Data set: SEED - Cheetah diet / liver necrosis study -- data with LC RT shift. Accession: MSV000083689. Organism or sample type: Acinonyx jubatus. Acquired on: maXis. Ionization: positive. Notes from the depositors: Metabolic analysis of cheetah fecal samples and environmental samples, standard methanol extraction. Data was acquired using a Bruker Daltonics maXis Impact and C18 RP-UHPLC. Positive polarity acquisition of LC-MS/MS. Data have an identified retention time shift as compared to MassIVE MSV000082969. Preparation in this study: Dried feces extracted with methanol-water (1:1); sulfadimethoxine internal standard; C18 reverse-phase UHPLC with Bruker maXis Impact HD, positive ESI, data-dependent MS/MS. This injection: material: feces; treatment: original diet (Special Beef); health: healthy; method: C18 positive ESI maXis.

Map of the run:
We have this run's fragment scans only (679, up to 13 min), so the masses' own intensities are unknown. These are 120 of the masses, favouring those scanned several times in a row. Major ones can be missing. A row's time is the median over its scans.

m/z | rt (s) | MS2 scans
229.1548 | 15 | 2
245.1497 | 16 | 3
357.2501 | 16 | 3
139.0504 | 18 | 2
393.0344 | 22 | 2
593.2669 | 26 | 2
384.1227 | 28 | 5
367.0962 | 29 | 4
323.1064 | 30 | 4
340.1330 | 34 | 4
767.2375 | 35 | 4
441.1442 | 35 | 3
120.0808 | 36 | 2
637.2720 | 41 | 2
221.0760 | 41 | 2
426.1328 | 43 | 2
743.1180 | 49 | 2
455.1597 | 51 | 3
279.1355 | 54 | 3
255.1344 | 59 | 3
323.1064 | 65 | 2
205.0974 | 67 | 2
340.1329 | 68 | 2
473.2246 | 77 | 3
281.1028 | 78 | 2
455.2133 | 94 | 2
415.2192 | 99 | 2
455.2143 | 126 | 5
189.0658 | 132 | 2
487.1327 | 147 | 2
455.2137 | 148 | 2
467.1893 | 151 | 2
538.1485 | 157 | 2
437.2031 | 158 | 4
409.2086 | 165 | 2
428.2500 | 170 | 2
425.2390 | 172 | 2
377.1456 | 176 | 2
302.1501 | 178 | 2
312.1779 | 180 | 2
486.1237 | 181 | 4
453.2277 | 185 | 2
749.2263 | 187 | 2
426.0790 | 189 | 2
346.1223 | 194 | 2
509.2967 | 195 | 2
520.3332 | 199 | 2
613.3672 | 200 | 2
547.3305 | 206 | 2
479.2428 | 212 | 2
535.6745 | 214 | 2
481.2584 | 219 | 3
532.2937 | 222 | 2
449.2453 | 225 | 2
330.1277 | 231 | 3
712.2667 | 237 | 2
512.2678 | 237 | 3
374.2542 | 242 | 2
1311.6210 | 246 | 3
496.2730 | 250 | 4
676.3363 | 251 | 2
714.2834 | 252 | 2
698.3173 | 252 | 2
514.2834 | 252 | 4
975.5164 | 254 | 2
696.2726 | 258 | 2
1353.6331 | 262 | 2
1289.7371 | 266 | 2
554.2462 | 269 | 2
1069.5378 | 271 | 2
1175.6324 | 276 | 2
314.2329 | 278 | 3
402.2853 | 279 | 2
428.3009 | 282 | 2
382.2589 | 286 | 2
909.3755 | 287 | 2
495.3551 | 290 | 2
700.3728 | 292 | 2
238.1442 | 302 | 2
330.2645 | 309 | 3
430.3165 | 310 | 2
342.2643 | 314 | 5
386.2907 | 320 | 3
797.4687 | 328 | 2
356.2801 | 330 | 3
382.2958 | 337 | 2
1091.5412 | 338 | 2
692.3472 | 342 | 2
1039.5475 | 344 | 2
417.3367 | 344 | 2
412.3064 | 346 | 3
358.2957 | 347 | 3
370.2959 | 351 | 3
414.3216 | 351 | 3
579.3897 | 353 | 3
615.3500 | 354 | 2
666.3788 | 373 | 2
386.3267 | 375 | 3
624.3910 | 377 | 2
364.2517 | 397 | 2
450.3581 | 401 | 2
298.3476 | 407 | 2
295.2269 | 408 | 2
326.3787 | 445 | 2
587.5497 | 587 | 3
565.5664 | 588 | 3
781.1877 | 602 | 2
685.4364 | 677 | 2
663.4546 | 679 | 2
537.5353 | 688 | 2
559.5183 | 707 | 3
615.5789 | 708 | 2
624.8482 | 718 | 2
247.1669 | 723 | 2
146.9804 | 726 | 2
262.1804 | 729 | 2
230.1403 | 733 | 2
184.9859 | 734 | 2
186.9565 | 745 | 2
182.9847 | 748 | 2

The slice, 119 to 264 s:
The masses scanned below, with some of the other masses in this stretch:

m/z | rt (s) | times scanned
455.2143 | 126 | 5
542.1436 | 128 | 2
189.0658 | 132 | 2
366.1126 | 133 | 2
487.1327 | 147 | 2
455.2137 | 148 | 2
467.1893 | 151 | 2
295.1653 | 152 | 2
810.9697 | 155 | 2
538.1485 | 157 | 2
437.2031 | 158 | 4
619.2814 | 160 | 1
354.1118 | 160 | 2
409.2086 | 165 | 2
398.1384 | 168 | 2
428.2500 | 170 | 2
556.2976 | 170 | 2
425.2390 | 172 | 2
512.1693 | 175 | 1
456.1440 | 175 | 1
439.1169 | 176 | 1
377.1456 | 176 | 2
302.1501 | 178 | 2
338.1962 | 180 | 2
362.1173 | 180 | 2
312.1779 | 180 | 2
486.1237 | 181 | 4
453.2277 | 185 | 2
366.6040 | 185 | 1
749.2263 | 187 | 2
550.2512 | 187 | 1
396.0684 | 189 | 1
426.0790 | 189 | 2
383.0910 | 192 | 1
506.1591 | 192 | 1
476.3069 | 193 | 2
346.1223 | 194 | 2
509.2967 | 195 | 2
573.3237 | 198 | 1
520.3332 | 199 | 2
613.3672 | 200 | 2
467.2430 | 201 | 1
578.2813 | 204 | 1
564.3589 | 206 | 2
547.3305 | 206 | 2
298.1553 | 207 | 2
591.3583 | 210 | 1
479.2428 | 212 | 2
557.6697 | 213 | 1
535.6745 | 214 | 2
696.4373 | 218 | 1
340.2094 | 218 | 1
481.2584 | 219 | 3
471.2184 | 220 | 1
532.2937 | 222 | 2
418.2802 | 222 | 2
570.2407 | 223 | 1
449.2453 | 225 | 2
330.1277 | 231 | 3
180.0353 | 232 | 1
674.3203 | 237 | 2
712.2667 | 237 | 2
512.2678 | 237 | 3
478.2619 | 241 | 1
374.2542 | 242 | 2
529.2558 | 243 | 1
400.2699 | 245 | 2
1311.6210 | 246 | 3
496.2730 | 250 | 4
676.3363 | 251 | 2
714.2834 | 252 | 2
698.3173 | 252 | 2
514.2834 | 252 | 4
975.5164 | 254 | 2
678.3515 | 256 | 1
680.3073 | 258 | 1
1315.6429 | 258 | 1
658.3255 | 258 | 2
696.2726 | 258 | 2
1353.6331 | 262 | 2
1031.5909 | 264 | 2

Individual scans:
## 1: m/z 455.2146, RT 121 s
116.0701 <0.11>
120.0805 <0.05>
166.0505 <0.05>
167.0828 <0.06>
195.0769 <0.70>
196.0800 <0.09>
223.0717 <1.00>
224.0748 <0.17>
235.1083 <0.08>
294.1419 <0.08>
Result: By mass alone: 120.0805 C8H10N+, 116.0701 C5H10NO2+. No formula scored well. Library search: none.

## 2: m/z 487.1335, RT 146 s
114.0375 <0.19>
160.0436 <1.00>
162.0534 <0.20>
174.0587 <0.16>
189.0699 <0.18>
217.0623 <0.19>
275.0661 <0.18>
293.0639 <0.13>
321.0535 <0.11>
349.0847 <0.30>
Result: Tentative composition C19H27N4O7S2+.
Peak assignments: 114.0375 C5H8NS+; 160.0436 C6H10NO2S+; 174.0587 C7H12NO2S+

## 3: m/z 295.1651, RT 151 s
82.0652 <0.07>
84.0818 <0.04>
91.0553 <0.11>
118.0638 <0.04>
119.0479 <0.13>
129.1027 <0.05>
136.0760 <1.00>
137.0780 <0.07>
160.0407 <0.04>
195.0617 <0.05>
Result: Tentatively H-Leu-Tyr-OH, CC(C)CC(N)C(=O)NC(Cc1ccc(O)cc1)C(=O)O or a related isomer (C15H22N2O4, [M+H]+). This scan alone may not settle the call.
Peak assignments: 82.0652 C5H8N+; 129.1027 C6H13N2O+; 136.0760 C8H10NO+
Structure candidates for C15H22N2O4 [M+H]+, most likely first: H-Leu-Tyr-OH, CC(C)CC(N)C(=O)NC(Cc1ccc(O)cc1)C(=O)O 0.22; Ile-Tyr, CCC(C)C(N)C(=O)NC(Cc1ccc(O)cc1)C(=O)O 0.05; something else 0.73

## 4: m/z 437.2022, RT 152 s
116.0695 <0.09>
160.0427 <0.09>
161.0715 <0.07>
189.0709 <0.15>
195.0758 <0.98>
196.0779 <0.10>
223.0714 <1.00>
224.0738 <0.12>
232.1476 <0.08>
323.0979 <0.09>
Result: Tentative composition C20H29N4O7+.
Peak assignments: 161.0715 C9H9N2O+; 189.0709 C15H9+; 195.0758 C9H11N2O3+; 223.0714 C10H11N2O4+; 323.0979 C13H15N4O6+

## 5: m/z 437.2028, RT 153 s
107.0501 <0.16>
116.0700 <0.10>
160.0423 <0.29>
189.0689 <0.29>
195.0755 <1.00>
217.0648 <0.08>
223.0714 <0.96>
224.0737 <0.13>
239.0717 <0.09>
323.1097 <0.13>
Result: Tentative composition C20H29N4O7+. This scan alone may not settle the call.

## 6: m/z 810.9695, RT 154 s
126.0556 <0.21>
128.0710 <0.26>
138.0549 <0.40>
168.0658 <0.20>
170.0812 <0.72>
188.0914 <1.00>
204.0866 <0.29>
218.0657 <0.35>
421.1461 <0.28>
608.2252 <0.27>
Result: By mass alone: 170.0812 C8H12NO3+, 168.0658 C8H10NO3+, 138.0549 C7H8NO2+, 128.0710 C6H10NO2+, 126.0556 C6H8NO2+. No formula scored well. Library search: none.

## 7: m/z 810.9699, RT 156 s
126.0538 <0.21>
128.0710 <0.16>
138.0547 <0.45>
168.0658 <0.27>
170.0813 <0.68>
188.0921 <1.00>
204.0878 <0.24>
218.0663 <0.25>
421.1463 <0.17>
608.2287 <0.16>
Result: By mass alone: 170.0813 C8H12NO3+, 168.0658 C8H10NO3+, 128.0710 C6H10NO2+. No formula scored well. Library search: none.

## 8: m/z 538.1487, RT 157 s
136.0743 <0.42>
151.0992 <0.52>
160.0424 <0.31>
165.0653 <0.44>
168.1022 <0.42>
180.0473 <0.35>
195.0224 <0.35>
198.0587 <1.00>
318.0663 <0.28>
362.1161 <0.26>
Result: Tentative composition C23H28N3O10S+.
Peak assignments: 151.0992 C9H13NO+•; 160.0424 C6H10NO2S+; 165.0653 C8H9N2O2+; 168.1022 C9H14NO2+; 180.0473 C9H10NOS+; 198.0587 C9H12NO2S+; 318.0663 C15H14N2O4S+•; 362.1161 C17H20N3O4S+

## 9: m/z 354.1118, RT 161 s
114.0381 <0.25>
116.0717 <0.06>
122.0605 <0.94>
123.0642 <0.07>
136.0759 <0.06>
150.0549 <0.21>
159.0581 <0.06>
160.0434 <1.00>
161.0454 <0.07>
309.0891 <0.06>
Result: Tentative composition C15H20N3O5S+.
Peak assignments: 114.0381 C5H8NS+; 122.0605 C7H8NO+; 136.0759 C8H10NO+; 150.0549 C8H8NO2+; 159.0581 C6H11N2OS+; 160.0434 C6H10NO2S+

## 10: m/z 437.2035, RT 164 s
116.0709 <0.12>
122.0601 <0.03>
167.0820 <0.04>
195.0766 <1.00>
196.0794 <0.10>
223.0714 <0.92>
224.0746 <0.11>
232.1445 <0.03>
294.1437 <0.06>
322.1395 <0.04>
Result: Tentative composition C20H29N4O7+.
Peak assignments: 116.0709 C5H10NO2+; 167.0820 C8H11N2O2+; 195.0766 C9H11N2O3+; 223.0714 C10H11N2O4+

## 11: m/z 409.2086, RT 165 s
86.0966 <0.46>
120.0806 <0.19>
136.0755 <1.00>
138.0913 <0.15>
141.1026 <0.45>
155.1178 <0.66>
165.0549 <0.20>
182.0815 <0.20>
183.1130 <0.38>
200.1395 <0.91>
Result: Tentatively Asn-Leu-Tyr, CC(C)CC(NC(=O)C(N)CC(N)=O)C(=O)NC(Cc1ccc(O)cc1)C(=O)O or a related isomer (C19H28N4O6, [M+H]+). Class: Polypeptides.
Peak assignments: 86.0966 C5H12N+; 120.0806 C8H10N+; 136.0755 C8H10NO+; 138.0913 C8H12NO+; 141.1026 C7H13N2O+; 155.1178 C8H15N2O+; 165.0549 C9H9O3+; 182.0815 C9H12NO3+; 183.1130 C9H15N2O2+; 200.1395 C9H18N3O2+
Structure candidates for C19H28N4O6 [M+H]+, most likely first: Asn-Leu-Tyr, CC(C)CC(NC(=O)C(N)CC(N)=O)C(=O)NC(Cc1ccc(O)cc1)C(=O)O 0.42; Asn-Ile-Tyr, CCC(C)C(NC(=O)C(N)CC(N)=O)C(=O)NC(Cc1ccc(O)cc1)C(=O)O 0.10; something else 0.48

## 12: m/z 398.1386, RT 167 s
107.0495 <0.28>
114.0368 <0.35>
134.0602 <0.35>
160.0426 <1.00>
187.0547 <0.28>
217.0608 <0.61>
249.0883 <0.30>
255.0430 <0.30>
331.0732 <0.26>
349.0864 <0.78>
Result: Tentative composition C17H24N3O6S+.
Peak assignments: 107.0495 C7H7O+; 114.0368 C5H8NS+; 134.0602 C8H8NO+; 160.0426 C6H10NO2S+; 217.0608 C11H9N2O3+; 255.0430 C10H11N2O4S+; 349.0864 C16H17N2O5S+

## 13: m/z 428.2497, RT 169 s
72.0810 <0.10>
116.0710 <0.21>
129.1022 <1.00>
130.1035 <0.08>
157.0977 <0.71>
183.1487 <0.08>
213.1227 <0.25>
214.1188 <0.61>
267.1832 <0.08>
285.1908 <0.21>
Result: Tentatively CC(C)C(NC(=O)CN)C(=O)NCC(=O)NC(C(=O)N1CCCC1C(=O)O)C(C)C or a related isomer (C19H33N5O6, [M+H]+).
Peak assignments: 72.0810 C4H10N+; 116.0710 C5H10NO2+; 129.1022 C6H13N2O+; 157.0977 C7H13N2O2+; 183.1487 C10H19N2O+; 213.1227 C10H17N2O3+; 214.1188 C9H16N3O3+

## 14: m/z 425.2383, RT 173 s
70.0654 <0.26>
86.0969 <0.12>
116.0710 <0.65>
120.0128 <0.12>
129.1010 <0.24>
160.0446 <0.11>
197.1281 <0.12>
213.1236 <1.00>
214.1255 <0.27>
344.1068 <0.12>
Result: Ion formula C20H33N4O6+; adduct and structure open. This scan alone may not settle the call.
Peak assignments: 70.0654 C4H8N+; 86.0969 C5H12N+; 116.0710 C5H10NO2+; 197.1281 C10H17N2O2+; 213.1236 C10H17N2O3+

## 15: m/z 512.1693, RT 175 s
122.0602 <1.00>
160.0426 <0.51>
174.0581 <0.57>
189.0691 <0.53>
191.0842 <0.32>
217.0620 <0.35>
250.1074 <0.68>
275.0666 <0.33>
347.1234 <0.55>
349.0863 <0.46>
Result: By mass alone: 122.0602 C7H8NO+. Formula candidates: C22H30N3O9S+ 0.12. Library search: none.

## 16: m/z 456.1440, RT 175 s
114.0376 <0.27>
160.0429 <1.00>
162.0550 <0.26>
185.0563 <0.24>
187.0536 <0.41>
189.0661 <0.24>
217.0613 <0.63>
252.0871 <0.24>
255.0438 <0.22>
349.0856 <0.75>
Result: Tentative composition C19H26N3O8S+.
Peak assignments: 114.0376 C5H8NS+; 160.0429 C6H10NO2S+; 162.0550 C9H8NO2+; 185.0563 C7H9N2O4+; 189.0661 C10H9N2O2+; 217.0613 C11H9N2O3+; 252.0871 C12H14NO5+; 255.0438 C10H11N2O4S+; 349.0856 C16H17N2O5S+

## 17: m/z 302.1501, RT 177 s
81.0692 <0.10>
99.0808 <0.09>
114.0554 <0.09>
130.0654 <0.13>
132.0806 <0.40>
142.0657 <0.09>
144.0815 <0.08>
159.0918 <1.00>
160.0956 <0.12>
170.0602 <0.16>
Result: [M+H]+ of C16H19N3O3; probably trp-pro, NC(Cc1c[nH]c2ccccc12)C(=O)N1CCCC1C(=O)O or a near isomer.
Peak assignments: 81.0692 C6H9+; 99.0808 C6H11O+; 114.0554 C5H8NO2+; 130.0654 C9H8N+; 132.0806 C9H10N+; 142.0657 C10H8N+; 144.0815 C10H10N+; 159.0918 C10H11N2+; 170.0602 C11H8NO+

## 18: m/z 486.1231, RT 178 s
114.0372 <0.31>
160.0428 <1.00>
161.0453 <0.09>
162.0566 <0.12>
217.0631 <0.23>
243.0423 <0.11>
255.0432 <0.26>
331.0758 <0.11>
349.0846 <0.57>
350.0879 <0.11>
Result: No formula scored well. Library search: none.

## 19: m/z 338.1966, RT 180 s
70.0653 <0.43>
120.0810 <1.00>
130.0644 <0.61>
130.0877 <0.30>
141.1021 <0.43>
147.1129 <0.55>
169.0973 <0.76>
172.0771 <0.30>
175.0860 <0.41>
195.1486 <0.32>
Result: By mass alone: 147.1129 C6H15N2O2+, 141.1021 C7H13N2O+, 120.0810 C8H10N+, 70.0653 C4H8N+. No formula scored well. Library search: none.

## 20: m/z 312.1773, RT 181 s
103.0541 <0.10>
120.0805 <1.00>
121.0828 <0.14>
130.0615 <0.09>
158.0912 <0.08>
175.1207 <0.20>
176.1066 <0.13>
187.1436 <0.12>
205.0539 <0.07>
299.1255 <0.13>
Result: By mass alone: 120.0805 C8H10N+, 103.0541 C8H7+. No formula scored well. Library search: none.

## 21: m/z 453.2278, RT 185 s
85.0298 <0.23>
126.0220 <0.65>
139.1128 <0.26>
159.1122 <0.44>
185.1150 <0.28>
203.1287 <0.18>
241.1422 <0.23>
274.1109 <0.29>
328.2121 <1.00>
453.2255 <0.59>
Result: C19H37N2O8S+; most likely C19H36N2O8S as [M+H]+. No structure assigned.
Peak assignments: 126.0220 C2H8NO3S+; 139.1128 C9H15O+; 159.1122 C7H15N2O2+; 203.1287 C10H19O4+; 274.1109 C12H20NO4S+; 328.2121 C17H30NO5+; 453.2255 precursor
Structure candidates for C19H36N2O8S [M+H]+, most likely first: C[N+](C)(C)CC(CC(=O)[O-])OC(=O)CCCCCCCCC(=O)NCCS(=O)(=O)O (in silico) 0.21; something else 0.79

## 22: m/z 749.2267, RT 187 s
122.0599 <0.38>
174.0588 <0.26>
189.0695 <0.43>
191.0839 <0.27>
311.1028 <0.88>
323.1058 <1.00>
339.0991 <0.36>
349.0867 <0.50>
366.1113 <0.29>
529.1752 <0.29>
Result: C32H41N6O11S2+; most likely C32H40N6O11S2 as [M+H]+. No structure assigned.
Peak assignments: 122.0599 C7H8NO+; 174.0588 C7H12NO2S+
Structure candidates for C32H40N6O11S2 [M+H]+, most likely first: CC1(C)SC(C(NC(=O)C(NC(=O)C(NC(=O)C(N)c2ccc(O)cc2)C2NC(C(=O)O)C(C)(C)S2)c2ccc(O)cc2)C(=O)O)NC1C(=O)O 0.35; CC1(C)SC(CNC(=O)C(NC(=O)C(NC(=O)C(NC(=O)O)c2ccc(O)cc2)C2NC(C(=O)O)C(C)(C)S2)c2ccc(O)cc2)NC1C(=O)O (in silico) 0.06; CC1(C)SC(CN(C(=O)O)C(=O)C(NC(=O)C(NC(=O)C(N)c2ccc(O)cc2)C2NC(C(=O)O)C(C)(C)S2)c2ccc(O)cc2)NC1C(=O)O (in silico) 0.03; something else 0.56

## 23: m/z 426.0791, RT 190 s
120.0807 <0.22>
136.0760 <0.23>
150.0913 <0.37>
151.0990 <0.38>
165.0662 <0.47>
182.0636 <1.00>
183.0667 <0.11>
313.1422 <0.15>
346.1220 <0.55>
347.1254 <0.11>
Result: C17H20N3O6S2+; most likely C17H19N3O6S2 as [M+H]+. No structure assigned.
Peak assignments: 120.0807 C8H10N+; 136.0760 C8H10NO+; 150.0913 C9H12NO+; 151.0990 C9H13NO+•; 165.0662 C8H9N2O2+; 182.0636 C9H12NOS+; 313.1422 C17H19N3O3+•; 346.1220 C17H20N3O3S+ (SO3 lost)

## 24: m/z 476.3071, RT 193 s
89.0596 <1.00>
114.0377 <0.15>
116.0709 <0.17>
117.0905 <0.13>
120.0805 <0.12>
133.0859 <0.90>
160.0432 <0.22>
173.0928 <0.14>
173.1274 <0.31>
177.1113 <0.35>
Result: Likely decaethylene glycol, OCCOCCOCCOCCOCCOCCOCCOCCOCCOCCO (C20H42O11, [M+NH4]+).
Peak assignments: 89.0596 C4H9O2+ (piece *CCOCCO); 117.0905 C6H13O2+; 133.0859 C6H13O3+ (piece *CCOCCOCCO); 177.1113 C8H17O4+ (piece *CCOCCOCCOCCO)
Structure candidates for C20H42O11 [M+NH4]+, most likely first: decaethylene glycol, OCCOCCOCCOCCOCCOCCOCCOCCOCCOCCO 0.81; something else 0.19

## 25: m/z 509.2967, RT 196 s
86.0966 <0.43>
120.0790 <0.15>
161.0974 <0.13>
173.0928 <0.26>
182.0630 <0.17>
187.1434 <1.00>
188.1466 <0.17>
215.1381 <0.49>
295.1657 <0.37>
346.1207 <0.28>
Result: C25H41N4O7+; most likely C25H40N4O7 as [M+H]+. No structure assigned. Class: Polypeptides.
Peak assignments: 86.0966 C5H12N+; 173.0928 C7H13N2O3+; 187.1434 C9H19N2O2+; 295.1657 C15H23N2O4+

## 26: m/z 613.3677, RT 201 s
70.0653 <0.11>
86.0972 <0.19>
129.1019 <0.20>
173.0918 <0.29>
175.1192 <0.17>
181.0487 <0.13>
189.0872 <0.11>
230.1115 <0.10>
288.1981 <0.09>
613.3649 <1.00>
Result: C27H49N8O8+; most likely C27H48N8O8 as [M+H]+. No structure assigned. This scan alone may not settle the call.
Peak assignments: 70.0653 C4H8N+; 86.0972 C5H12N+; 129.1019 C6H13N2O+; 173.0918 C7H13N2O3+; 175.1192 C6H15N4O2+; 189.0872 C7H13N2O4+; 230.1115 C7H14N6O3+•; 613.3649 precursor

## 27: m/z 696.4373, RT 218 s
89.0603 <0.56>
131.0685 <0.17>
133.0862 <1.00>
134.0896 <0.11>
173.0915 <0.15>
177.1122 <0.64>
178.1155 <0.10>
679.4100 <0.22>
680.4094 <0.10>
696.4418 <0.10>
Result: Tentatively HO-PEG15-OH, OCCOCCOCCOCCOCCOCCOCCOCCOCCOCCOCCOCCOCCOCCOCCO or a related isomer (C30H62O16, [M+NH4]+). This spectrum alone may not be enough to confirm it.
Peak assignments: 89.0603 C4H9O2+; 133.0862 C6H13O3+; 177.1122 C8H17O4+; 679.4100 C30H63O16+ (NH3 lost); 680.4094 C29H62NO16+ (CH4 lost); 696.4418 precursor
Structure candidates for C30H62O16 [M+NH4]+, most likely first: HO-PEG15-OH, OCCOCCOCCOCCOCCOCCOCCOCCOCCOCCOCCOCCOCCOCCOCCO 0.27; something else 0.73

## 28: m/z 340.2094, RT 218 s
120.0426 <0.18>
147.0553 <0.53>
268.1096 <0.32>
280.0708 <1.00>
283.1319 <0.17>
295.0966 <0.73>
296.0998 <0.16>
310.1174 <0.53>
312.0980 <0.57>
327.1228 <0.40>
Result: No formula scored well. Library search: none.

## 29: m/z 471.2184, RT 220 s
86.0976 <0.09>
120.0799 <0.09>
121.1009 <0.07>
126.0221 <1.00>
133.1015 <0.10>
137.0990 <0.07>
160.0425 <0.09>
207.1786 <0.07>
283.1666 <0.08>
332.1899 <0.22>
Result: By mass alone: 133.1015 C10H13+, 121.1009 C9H13+. No formula scored well. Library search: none.

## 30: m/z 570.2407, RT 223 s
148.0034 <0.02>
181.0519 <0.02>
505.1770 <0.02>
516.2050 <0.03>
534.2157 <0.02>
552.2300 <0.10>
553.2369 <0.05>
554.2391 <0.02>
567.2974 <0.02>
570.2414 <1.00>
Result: Losses from the precursor: H2O to 552.2300. No formula scored well. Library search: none.

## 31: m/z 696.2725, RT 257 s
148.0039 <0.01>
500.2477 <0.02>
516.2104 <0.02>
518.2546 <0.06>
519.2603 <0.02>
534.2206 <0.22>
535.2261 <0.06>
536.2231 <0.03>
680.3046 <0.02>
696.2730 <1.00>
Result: Losses from the precursor: C6H10O5 to 534.2206. Formula candidates: C37H43N3NaO7S+ 0.13. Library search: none.

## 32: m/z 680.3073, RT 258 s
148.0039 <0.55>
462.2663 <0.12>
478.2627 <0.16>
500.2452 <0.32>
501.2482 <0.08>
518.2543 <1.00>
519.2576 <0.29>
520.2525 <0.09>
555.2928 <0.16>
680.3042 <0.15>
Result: Tentative composition C32H51NNaO11S+.
Peak assignments: 500.2452 C26H39NNaO5S+; 518.2543 C26H41NNaO6S+; 555.2928 C30H44NaO8+; 680.3042 precursor

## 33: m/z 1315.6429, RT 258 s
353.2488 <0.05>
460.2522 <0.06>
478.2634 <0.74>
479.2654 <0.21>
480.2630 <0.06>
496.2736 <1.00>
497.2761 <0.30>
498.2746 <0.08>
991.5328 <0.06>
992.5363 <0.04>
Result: C64H103N2O22S2+; most likely C32H51NO11S as [2M+H]+. No structure assigned. This ion alone may not settle the call.
Peak assignments: 353.2488 C24H33O2+; 460.2522 C26H38NO4S+; 480.2630 C22H42NO8S+; 498.2746 C22H44NO9S+

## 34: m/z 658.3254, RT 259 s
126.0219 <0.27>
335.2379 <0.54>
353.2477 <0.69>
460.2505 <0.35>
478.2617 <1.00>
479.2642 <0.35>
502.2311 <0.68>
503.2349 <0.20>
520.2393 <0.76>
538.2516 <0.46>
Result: Comes out with scan 33, and together they fit one molecule, C32H51NO11S, as [2M+H]+ there and [M+H]+ here. The ion is then C32H52NO11S+.
Peak assignments: 126.0219 C2H8NO3S+; 335.2379 C24H31O+; 353.2477 C24H33O2+; 478.2617 C26H40NO5S+; 502.2311 C20H40NO11S+
Structure candidates for C32H51NO11S [M+H]+, most likely first: CC(CCC(=O)NCCS(=O)(=O)O)C1CCC2C3C(OC4OC(CO)C(O)C(O)C4O)CC4=CC(=O)CCC4(C)C3CCC12C (in silico) 0.11; CC(CCC(=O)NCCS(=O)(=O)O)C1CCC2C3CCC4=CC(=O)CCC4(C)C3CC(OC3OC(CO)C(O)C(O)C3O)C12C (in silico) 0.05; something else 0.84

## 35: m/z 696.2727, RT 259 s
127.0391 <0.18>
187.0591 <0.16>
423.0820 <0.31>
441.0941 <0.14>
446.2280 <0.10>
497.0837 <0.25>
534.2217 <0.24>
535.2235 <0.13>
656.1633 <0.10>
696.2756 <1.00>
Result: Losses from the precursor: C6H10O5 to 534.2217. By mass alone: 127.0391 C6H7O3+. No formula scored well. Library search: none.

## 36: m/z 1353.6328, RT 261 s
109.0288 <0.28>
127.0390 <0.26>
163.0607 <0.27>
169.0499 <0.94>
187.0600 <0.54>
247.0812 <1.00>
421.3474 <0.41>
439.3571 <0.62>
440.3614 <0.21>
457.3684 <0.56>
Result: C63H101O31+; most likely C63H100O31 as [M+H]+. No structure assigned. Class: Organooxygen compounds.
Peak assignments: 109.0288 C6H5O2+; 127.0390 C6H7O3+; 163.0607 C6H11O5+; 169.0499 C8H9O4+; 187.0600 C8H11O5+; 247.0812 C10H15O7+; 421.3474 C30H45O+; 439.3571 C30H47O2+; 457.3684 C30H49O3+
Structure candidates for C63H100O31 [M+H]+, most likely first: CC(=O)OCC1OC(OC2C(O)COC(OC3C(O)C(C)(C)CC4C5=CCC6C7(C)CCC(OC8OC(C(=O)O)C(O)C(O)C8OC8OC(CO)C(O)C(O)C8OC8OC(CO)C(O)C(O)C8O)C(C)(CO)C7CCC6(C)C5(C)CCC43C)C2O)C(O)C(O)C1OC(C)=O (in silico) 0.07; CC(=O)OCC1OC(OC2C(O)COC(OC3C(O)C(C)(C)CC4C5=CCC6C7(C)CCC(OC8OC(C(=O)O)C(O)C(O)C8OC8OC(CO)C(O)C(O)C8OC8OC(CO)C(O)C(O)C8O)C(C)(CO)C7CCC6(C)C5(C)CCC43C)C2O)C(O)C(OC(C)=O)C1O (in silico) 0.05; something else 0.88

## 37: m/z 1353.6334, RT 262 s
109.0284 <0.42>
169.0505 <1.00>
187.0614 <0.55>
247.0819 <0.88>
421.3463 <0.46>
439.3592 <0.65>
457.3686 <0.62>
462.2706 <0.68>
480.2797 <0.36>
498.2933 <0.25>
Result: C63H101O31+; most likely C63H100O31 as [M+H]+. No structure assigned.
Peak assignments: 109.0284 C6H5O2+; 169.0505 C8H9O4+; 247.0819 C10H15O7+; 421.3463 C30H45O+; 439.3592 C30H47O2+; 457.3686 C30H49O3+; 480.2797 C37H36+•; 498.2933 C37H38O+•
Structure candidates for C63H100O31 [M+H]+, most likely first: CC(=O)OCC1OC(OC2C(O)COC(OC3C(O)C(C)(C)CC4C5=CCC6C7(C)CCC(OC8OC(C(=O)O)C(O)C(O)C8OC8OC(CO)C(O)C(O)C8OC8OC(CO)C(O)C(O)C8O)C(C)(CO)C7CCC6(C)C5(C)CCC43C)C2O)C(O)C(O)C1OC(C)=O (in silico) 0.07; CC(=O)OCC1OC(OC2C(O)COC(OC3C(O)C(C)(C)CC4C5=CCC6C7(C)CCC(OC8OC(C(=O)O)C(O)C(O)C8OC8OC(CO)C(O)C(O)C8OC8OC(CO)C(O)C(O)C8O)C(C)(CO)C7CCC6(C)C5(C)CCC43C)C2O)C(O)C(OC(C)=O)C1O (in silico) 0.05; something else 0.88

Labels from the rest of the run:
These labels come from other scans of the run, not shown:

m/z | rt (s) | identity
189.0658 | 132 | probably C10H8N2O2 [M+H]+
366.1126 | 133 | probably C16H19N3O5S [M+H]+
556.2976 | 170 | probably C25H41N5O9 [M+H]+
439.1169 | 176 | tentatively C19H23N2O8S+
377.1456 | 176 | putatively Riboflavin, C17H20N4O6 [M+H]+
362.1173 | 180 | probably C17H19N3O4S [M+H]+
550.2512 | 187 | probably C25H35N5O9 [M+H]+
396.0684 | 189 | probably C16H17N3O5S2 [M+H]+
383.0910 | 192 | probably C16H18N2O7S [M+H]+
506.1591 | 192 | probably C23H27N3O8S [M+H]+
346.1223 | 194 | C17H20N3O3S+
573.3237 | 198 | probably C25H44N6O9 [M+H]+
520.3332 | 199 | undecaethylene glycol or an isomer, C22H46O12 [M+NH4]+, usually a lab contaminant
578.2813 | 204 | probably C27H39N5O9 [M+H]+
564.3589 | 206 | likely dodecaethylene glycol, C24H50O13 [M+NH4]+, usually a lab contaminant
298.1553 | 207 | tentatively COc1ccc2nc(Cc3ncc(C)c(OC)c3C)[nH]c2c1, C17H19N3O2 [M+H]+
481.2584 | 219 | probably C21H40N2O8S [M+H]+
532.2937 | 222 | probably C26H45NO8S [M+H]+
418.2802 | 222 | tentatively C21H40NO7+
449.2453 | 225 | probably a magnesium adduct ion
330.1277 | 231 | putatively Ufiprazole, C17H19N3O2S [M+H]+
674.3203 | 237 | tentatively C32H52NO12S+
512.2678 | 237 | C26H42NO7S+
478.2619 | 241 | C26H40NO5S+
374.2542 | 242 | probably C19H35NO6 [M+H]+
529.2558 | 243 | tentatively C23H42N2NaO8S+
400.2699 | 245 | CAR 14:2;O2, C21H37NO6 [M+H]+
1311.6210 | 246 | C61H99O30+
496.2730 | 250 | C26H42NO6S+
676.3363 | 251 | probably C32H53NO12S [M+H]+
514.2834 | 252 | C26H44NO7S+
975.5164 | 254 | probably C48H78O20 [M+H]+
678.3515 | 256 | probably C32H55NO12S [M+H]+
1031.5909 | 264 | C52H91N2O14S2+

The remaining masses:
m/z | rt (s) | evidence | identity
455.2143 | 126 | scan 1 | unassigned
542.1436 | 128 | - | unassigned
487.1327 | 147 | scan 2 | tentatively C19H27N4O7S2+
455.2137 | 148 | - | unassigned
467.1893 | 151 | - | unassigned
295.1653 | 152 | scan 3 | tentatively H-Leu-Tyr-OH or an isomer, C15H22N2O4 [M+H]+
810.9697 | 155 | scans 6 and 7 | unassigned
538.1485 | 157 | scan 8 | tentatively C23H28N3O10S+
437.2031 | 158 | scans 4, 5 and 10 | tentatively C20H29N4O7+
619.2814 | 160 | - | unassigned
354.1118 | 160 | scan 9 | tentatively C15H20N3O5S+
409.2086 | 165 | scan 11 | tentatively Asn-Leu-Tyr or an isomer, C19H28N4O6 [M+H]+
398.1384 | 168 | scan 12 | tentatively C17H24N3O6S+
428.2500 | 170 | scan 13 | tentatively CC(C)C(NC(=O)CN)C(=O)NCC(=O)NC(C(=O)N1CCCC1C(=O)O)C(C)C or an isomer, C19H33N5O6 [M+H]+
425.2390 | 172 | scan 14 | probably C20H33N4O6+
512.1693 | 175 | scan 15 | unassigned
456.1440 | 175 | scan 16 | tentatively C19H26N3O8S+
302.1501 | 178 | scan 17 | likely trp-pro or an isomer, C16H19N3O3 [M+H]+
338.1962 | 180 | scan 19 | unassigned
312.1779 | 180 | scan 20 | unassigned
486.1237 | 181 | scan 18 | unassigned
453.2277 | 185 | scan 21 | probably C19H36N2O8S [M+H]+
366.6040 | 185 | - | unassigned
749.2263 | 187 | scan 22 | probably C32H40N6O11S2 [M+H]+
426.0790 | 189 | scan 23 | probably C17H19N3O6S2 [M+H]+
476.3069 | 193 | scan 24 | likely decaethylene glycol, C20H42O11 [M+NH4]+, usually a lab contaminant
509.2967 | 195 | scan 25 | probably C25H40N4O7 [M+H]+
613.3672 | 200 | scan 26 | probably C27H48N8O8 [M+H]+
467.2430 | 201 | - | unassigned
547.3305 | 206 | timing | probably [M+H]+ of the molecule that gives 564.3589 (likely dodecaethylene glycol), usually a lab contaminant
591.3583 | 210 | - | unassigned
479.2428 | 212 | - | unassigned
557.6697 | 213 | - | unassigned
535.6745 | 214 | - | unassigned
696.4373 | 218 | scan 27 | tentatively HO-PEG15-OH or an isomer, C30H62O16 [M+NH4]+, usually a lab contaminant
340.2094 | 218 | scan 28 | unassigned
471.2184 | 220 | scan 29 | unassigned
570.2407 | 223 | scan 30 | unassigned
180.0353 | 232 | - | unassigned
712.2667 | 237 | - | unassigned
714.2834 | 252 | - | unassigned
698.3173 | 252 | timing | probably [M+Na]+ of the molecule that gives 676.3363 (C32H53NO12S)
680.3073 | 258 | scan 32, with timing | probably [M+Na]+ of the molecule that gives 658.3255 (C32H51NO11S)
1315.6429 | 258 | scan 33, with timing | probably [2M+H]+ of the molecule that gives 658.3255 (C32H51NO11S)
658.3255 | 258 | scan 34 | probably C32H51NO11S [M+H]+
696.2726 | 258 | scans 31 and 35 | unassigned
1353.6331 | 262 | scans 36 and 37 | probably C63H100O31 [M+H]+

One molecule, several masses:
- At 206 s, 2 masses probably come from one molecule, likely dodecaethylene glycol (C24H50O13), usually a lab contaminant: 564.3589 [M+NH4]+ and 547.3305 [M+H]+.
- At 251 s, 2 masses probably come from one molecule, C32H53NO12S: 676.3363 [M+H]+ and 698.3173 [M+Na]+.
- At 258 s, 3 masses probably come from one molecule, C32H51NO11S: 658.3255 [M+H]+, 680.3073 [M+Na]+ and 1315.6429 [2M+H]+.